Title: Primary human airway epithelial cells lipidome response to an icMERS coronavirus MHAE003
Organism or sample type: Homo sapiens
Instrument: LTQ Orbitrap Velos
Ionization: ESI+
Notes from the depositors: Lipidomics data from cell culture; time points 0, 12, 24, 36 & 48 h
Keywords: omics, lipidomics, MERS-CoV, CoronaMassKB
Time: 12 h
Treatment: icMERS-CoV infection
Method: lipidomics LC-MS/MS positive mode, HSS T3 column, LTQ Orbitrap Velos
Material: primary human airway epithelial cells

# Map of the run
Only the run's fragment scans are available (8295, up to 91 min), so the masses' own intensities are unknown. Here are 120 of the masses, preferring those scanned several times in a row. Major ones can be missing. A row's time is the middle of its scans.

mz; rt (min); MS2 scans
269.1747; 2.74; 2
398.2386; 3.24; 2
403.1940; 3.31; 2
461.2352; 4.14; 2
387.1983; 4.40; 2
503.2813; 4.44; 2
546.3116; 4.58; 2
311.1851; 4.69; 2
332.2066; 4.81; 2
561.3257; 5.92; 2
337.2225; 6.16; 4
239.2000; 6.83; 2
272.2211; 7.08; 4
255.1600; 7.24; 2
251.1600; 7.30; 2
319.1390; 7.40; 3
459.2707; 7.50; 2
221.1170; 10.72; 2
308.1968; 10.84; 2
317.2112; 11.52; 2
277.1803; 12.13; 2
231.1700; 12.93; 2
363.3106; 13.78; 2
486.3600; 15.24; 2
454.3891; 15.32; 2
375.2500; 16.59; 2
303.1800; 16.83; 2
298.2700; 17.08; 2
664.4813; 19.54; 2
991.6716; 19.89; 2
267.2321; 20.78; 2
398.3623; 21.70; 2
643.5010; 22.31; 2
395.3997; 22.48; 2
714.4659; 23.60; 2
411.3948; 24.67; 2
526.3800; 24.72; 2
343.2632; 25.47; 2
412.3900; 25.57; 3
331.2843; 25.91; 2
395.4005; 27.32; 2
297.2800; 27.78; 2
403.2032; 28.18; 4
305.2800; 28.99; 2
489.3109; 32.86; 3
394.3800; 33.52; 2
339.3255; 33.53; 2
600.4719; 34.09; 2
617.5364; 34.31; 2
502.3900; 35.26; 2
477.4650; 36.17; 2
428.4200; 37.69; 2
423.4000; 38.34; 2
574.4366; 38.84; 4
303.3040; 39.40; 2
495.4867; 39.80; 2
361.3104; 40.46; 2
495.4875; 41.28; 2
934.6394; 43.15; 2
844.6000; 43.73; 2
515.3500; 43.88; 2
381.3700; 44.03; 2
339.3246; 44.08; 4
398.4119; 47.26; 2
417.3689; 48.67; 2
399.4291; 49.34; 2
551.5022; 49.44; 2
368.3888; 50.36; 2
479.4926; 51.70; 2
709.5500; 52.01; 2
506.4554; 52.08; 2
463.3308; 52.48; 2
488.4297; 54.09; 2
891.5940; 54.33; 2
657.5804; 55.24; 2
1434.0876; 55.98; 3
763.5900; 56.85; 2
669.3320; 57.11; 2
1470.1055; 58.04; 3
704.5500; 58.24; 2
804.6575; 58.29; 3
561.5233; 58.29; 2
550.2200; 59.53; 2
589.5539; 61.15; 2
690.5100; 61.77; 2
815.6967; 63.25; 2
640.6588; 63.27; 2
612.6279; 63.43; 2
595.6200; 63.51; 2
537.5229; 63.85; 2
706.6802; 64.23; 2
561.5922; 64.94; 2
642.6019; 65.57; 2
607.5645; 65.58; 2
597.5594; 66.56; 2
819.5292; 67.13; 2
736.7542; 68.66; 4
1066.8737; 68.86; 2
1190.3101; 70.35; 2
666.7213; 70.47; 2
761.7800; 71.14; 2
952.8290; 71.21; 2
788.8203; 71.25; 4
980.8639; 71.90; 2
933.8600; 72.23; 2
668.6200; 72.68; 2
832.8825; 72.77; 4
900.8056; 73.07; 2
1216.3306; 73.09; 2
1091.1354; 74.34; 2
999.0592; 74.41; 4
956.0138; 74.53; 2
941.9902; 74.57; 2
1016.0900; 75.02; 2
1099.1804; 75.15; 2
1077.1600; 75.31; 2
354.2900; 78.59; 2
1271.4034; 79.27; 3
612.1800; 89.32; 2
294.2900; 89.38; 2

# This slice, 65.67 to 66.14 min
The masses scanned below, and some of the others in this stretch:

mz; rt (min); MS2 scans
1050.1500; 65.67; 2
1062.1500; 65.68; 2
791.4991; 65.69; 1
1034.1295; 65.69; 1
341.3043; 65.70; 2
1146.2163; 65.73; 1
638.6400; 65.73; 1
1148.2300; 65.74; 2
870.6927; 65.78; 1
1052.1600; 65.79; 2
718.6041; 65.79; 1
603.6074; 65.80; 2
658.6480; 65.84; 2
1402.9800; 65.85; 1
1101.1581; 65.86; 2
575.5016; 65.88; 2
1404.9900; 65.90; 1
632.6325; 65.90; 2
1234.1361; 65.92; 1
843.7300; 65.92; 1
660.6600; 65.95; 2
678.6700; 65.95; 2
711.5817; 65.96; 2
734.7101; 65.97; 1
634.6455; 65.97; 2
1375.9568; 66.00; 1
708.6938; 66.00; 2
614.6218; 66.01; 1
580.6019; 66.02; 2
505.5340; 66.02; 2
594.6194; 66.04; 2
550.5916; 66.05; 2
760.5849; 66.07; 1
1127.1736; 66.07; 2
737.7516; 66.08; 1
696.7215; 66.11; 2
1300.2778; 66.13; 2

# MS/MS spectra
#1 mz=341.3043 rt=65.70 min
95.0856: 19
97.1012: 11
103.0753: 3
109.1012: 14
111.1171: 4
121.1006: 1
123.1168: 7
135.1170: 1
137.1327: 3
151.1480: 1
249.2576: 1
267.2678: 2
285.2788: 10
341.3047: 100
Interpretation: Fragment formulas: 285.2788 C18H37O2+, 109.1012 C8H13+, 97.1012 C7H13+, 95.0856 C7H11+. Likely the lipid MG 18:0 (C21H42O4, [M+H-H2O]+). Estimated probability 0.82.

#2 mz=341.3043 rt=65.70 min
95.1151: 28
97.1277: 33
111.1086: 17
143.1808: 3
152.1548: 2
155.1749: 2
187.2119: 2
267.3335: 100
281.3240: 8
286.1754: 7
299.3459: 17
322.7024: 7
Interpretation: The ion is C21H41O3+. A better scan would help confirm this. Much of the strong signal is not assigned to this ion.

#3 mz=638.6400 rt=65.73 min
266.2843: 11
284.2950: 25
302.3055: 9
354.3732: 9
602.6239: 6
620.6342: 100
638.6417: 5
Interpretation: Peaks explained: 620.6342 C41H82NO2+, 302.3055 C18H40NO2+, 284.2950 C18H38NO+, 266.2843 C18H36N+. Likely the lipid Cer 41:0;O2 (C41H83NO3, [M+H]+). Estimated probability 0.82.

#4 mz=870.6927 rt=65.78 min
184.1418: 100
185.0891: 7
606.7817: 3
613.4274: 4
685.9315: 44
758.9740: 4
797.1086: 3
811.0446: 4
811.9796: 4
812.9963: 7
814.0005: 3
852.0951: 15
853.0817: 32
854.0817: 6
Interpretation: Ion formula probably C50H97NO8P+. Much of the strong signal is not assigned to this ion.

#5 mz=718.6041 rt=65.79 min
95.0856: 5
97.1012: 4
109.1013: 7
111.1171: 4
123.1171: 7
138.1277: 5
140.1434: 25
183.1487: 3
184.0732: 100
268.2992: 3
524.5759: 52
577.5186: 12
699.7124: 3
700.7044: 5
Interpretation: Fragments with one fitting formula: 140.1434 C9H18N+, 138.1277 C9H16N+, 123.1171 C9H15+, 109.1013 C8H13+. No formula scored well. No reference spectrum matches.

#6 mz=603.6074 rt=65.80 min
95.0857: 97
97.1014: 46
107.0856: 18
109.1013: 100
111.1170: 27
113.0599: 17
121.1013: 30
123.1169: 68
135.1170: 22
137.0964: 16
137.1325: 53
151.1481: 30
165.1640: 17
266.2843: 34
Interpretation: Fragments with one fitting formula: 137.1325 C10H17+, 123.1169 C9H15+, 109.1013 C8H13+, 97.1014 C7H13+, 95.0857 C7H11+. Ranked ion formulas (unconfirmed): C41H79O2+, score 0.57. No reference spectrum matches.

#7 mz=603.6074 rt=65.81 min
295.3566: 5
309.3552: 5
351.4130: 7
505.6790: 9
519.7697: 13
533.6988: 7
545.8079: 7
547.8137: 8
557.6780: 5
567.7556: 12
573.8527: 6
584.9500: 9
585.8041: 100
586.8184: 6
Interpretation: Reads as inorganic or metal-containing ion. Estimated probability 0.65.

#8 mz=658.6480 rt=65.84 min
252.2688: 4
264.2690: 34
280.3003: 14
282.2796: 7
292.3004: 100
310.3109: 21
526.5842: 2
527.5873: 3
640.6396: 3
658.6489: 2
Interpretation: Peaks explained: 310.3109 C20H40NO+, 292.3004 C20H38N+, 282.2796 C18H36NO+, 280.3003 C19H38N+, 264.2690 C18H34N+, 252.2688 C17H34N+. Fragments are those of a ceramide. Mass fits Cer 44:2;O2, C44H85NO3, as [M+H-H2O]+.

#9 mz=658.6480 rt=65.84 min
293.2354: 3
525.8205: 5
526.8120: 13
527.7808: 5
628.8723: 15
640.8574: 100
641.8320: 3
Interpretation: The ion is C44H84NO2+. A better scan would help confirm this. Much of the strong signal is not assigned to this ion.

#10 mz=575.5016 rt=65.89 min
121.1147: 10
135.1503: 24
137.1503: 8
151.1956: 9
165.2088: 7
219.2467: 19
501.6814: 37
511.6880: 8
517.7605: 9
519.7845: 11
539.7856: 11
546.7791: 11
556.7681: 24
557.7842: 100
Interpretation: Reads as inorganic or metal-containing ion. Estimated probability 0.65.

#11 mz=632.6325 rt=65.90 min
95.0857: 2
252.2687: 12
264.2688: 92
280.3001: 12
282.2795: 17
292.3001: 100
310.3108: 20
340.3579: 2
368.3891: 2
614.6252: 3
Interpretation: Fragment formulas: 292.3001 C20H38N+, 264.2688 C18H34N+. Lipid: Cer 42:1;O2 (C42H83NO3, [M+H-H2O]+).

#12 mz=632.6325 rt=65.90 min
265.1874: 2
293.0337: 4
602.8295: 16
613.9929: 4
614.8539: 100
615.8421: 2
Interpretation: Reads as inorganic or metal-containing ion. Estimated probability 0.65.

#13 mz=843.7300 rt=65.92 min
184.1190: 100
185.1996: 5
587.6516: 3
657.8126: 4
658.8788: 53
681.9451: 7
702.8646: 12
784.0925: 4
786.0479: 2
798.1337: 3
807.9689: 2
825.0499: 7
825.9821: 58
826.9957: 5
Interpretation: Ion formula probably C49H100N2O6P+.

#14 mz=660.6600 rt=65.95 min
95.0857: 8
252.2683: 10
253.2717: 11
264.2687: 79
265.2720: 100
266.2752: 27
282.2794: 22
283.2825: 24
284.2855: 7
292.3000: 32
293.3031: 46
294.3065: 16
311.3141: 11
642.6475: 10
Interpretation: Ion formula probably C44H84NO2+. The selected precursor is its M+2 isotope peak.

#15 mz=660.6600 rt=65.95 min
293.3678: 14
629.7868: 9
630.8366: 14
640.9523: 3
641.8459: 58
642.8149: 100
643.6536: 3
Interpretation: Ion formula probably C44H84NO2+. The selected precursor is its M+2 isotope peak.

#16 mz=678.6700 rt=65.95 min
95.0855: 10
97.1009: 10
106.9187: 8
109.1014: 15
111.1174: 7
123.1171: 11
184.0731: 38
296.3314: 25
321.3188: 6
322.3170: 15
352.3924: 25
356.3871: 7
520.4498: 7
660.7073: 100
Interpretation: Fragments with one fitting formula: 123.1171 C9H15+, 111.1174 C8H15+, 109.1014 C8H13+, 97.1009 C7H13+, 95.0855 C7H11+. No formula scored well. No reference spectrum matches.

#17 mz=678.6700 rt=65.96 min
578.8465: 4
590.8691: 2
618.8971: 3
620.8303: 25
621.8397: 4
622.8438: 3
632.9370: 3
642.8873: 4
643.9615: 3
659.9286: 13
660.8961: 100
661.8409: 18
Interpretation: Reads as inorganic or metal-containing ion. Estimated probability 0.65.

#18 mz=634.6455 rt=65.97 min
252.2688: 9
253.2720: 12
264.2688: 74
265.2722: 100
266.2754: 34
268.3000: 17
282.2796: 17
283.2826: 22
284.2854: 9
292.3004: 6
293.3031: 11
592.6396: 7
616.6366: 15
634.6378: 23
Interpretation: Reads as inorganic or metal-containing ion. A better scan would help confirm this. Estimated probability 0.52.

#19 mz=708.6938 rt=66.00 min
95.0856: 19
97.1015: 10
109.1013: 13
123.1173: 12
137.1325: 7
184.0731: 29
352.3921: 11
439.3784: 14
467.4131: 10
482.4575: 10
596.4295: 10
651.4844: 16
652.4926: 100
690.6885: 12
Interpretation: Fragments with one fitting formula: 137.1325 C10H17+, 123.1173 C9H15+, 109.1013 C8H13+, 97.1015 C7H13+, 95.0856 C7H11+. No formula scored well. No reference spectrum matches.

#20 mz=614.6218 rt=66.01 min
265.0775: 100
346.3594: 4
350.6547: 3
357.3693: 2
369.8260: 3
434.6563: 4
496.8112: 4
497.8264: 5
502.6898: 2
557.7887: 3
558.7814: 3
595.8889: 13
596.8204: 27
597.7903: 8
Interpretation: Reads as inorganic or metal-containing ion. Estimated probability 0.65.

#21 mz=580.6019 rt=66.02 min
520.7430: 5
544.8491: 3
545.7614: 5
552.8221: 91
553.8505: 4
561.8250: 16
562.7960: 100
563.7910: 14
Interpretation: The ion is C38H78NO2+. A better scan would help confirm this.

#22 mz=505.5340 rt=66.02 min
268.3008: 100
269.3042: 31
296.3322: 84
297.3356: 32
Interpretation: Ion formula probably C35H69O+. A better scan would help confirm this. Much of the strong signal is not assigned to this ion.

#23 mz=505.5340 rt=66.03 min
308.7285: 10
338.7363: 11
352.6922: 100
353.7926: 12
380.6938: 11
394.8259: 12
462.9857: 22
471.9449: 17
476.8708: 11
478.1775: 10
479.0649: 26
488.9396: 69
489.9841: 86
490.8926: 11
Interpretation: Reads as inorganic or metal-containing ion. Estimated probability 0.65.

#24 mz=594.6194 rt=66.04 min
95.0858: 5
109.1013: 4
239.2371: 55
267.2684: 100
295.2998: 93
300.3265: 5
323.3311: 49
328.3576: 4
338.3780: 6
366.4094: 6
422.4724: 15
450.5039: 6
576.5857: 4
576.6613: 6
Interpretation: Ranked ion formulas (unconfirmed): C39H80NO2+, score 0.61. If right, neutral C39H79NO2, [M+H]+. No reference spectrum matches.

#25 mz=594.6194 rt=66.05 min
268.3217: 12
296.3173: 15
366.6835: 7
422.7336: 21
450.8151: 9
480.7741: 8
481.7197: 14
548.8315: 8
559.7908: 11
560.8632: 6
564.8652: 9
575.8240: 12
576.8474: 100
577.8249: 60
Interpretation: Reads as inorganic or metal-containing ion. Estimated probability 0.65.

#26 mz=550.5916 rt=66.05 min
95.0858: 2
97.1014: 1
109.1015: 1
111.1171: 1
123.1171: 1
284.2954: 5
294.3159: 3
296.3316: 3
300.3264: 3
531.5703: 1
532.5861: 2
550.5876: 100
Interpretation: Ranked ion formulas (unconfirmed): C37H76NO+, score 0.85. If right, neutral C37H75NO, [M+H]+. Under C37H76NO+: peaks explained: 300.3264 C19H42NO+, 296.3316 C20H42N+, 294.3159 C20H40N+, 284.2954 C18H38NO+. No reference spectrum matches.

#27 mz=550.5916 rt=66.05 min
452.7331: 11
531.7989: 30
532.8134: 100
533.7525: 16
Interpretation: Ion formula probably C37H76NO+. A better scan would help confirm this.

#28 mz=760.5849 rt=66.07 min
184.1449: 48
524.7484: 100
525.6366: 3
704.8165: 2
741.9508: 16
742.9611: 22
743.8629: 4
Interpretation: Ion formula probably C42H83NO8P+. A better scan would help confirm this. Much of the strong signal is not assigned to this ion.

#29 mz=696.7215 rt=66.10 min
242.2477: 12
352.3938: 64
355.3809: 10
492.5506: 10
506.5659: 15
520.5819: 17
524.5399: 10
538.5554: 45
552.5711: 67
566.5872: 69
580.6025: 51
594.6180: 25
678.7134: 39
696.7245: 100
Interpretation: Reads as inorganic or metal-containing ion. Estimated probability 0.80.

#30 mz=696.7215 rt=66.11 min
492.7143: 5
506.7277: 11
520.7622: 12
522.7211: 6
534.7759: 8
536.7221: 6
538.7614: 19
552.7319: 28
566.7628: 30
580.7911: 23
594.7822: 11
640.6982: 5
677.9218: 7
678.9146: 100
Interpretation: Reads as inorganic or metal-containing ion. Estimated probability 0.65.

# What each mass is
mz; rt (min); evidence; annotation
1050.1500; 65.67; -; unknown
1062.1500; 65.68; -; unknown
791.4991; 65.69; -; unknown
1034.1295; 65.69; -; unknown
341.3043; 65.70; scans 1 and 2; likely MG 18:0, C21H42O4 [M+H-H2O]+
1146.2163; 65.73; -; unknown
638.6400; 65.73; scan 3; likely Cer 41:0;O2, C41H83NO3 [M+H]+
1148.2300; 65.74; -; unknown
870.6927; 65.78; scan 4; tentatively C50H97NO8P+ (the spectrum may be mixed)
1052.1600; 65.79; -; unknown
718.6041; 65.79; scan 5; unknown
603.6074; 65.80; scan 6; unknown
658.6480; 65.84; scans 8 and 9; Cer 44:2;O2, C44H85NO3 [M+H-H2O]+
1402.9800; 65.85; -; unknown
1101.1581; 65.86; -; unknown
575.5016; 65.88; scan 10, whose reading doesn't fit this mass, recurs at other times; unknown (perhaps background, or a peak's tail)
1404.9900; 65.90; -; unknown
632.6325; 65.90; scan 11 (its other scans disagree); Cer 42:1;O2, C42H83NO3 [M+H-H2O]+
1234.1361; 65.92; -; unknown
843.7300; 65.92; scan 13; tentatively C49H100N2O6P+
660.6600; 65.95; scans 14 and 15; perhaps an isotope peak of C44H84NO2+
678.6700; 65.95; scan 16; unknown
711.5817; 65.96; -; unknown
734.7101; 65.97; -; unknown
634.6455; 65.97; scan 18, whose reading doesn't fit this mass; unknown
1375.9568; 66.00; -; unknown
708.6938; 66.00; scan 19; unknown
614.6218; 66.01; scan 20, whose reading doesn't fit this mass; unknown
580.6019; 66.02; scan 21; probably C38H78NO2+
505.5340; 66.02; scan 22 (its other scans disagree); tentatively C35H69O+ (the spectrum may be mixed)
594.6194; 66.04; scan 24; unknown
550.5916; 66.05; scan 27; tentatively C37H76NO+
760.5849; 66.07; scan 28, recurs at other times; tentatively C42H83NO8P+ (the spectrum may be mixed) (perhaps background, or a peak's tail)
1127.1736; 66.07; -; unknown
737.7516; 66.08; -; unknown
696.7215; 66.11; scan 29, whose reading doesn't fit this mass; unknown
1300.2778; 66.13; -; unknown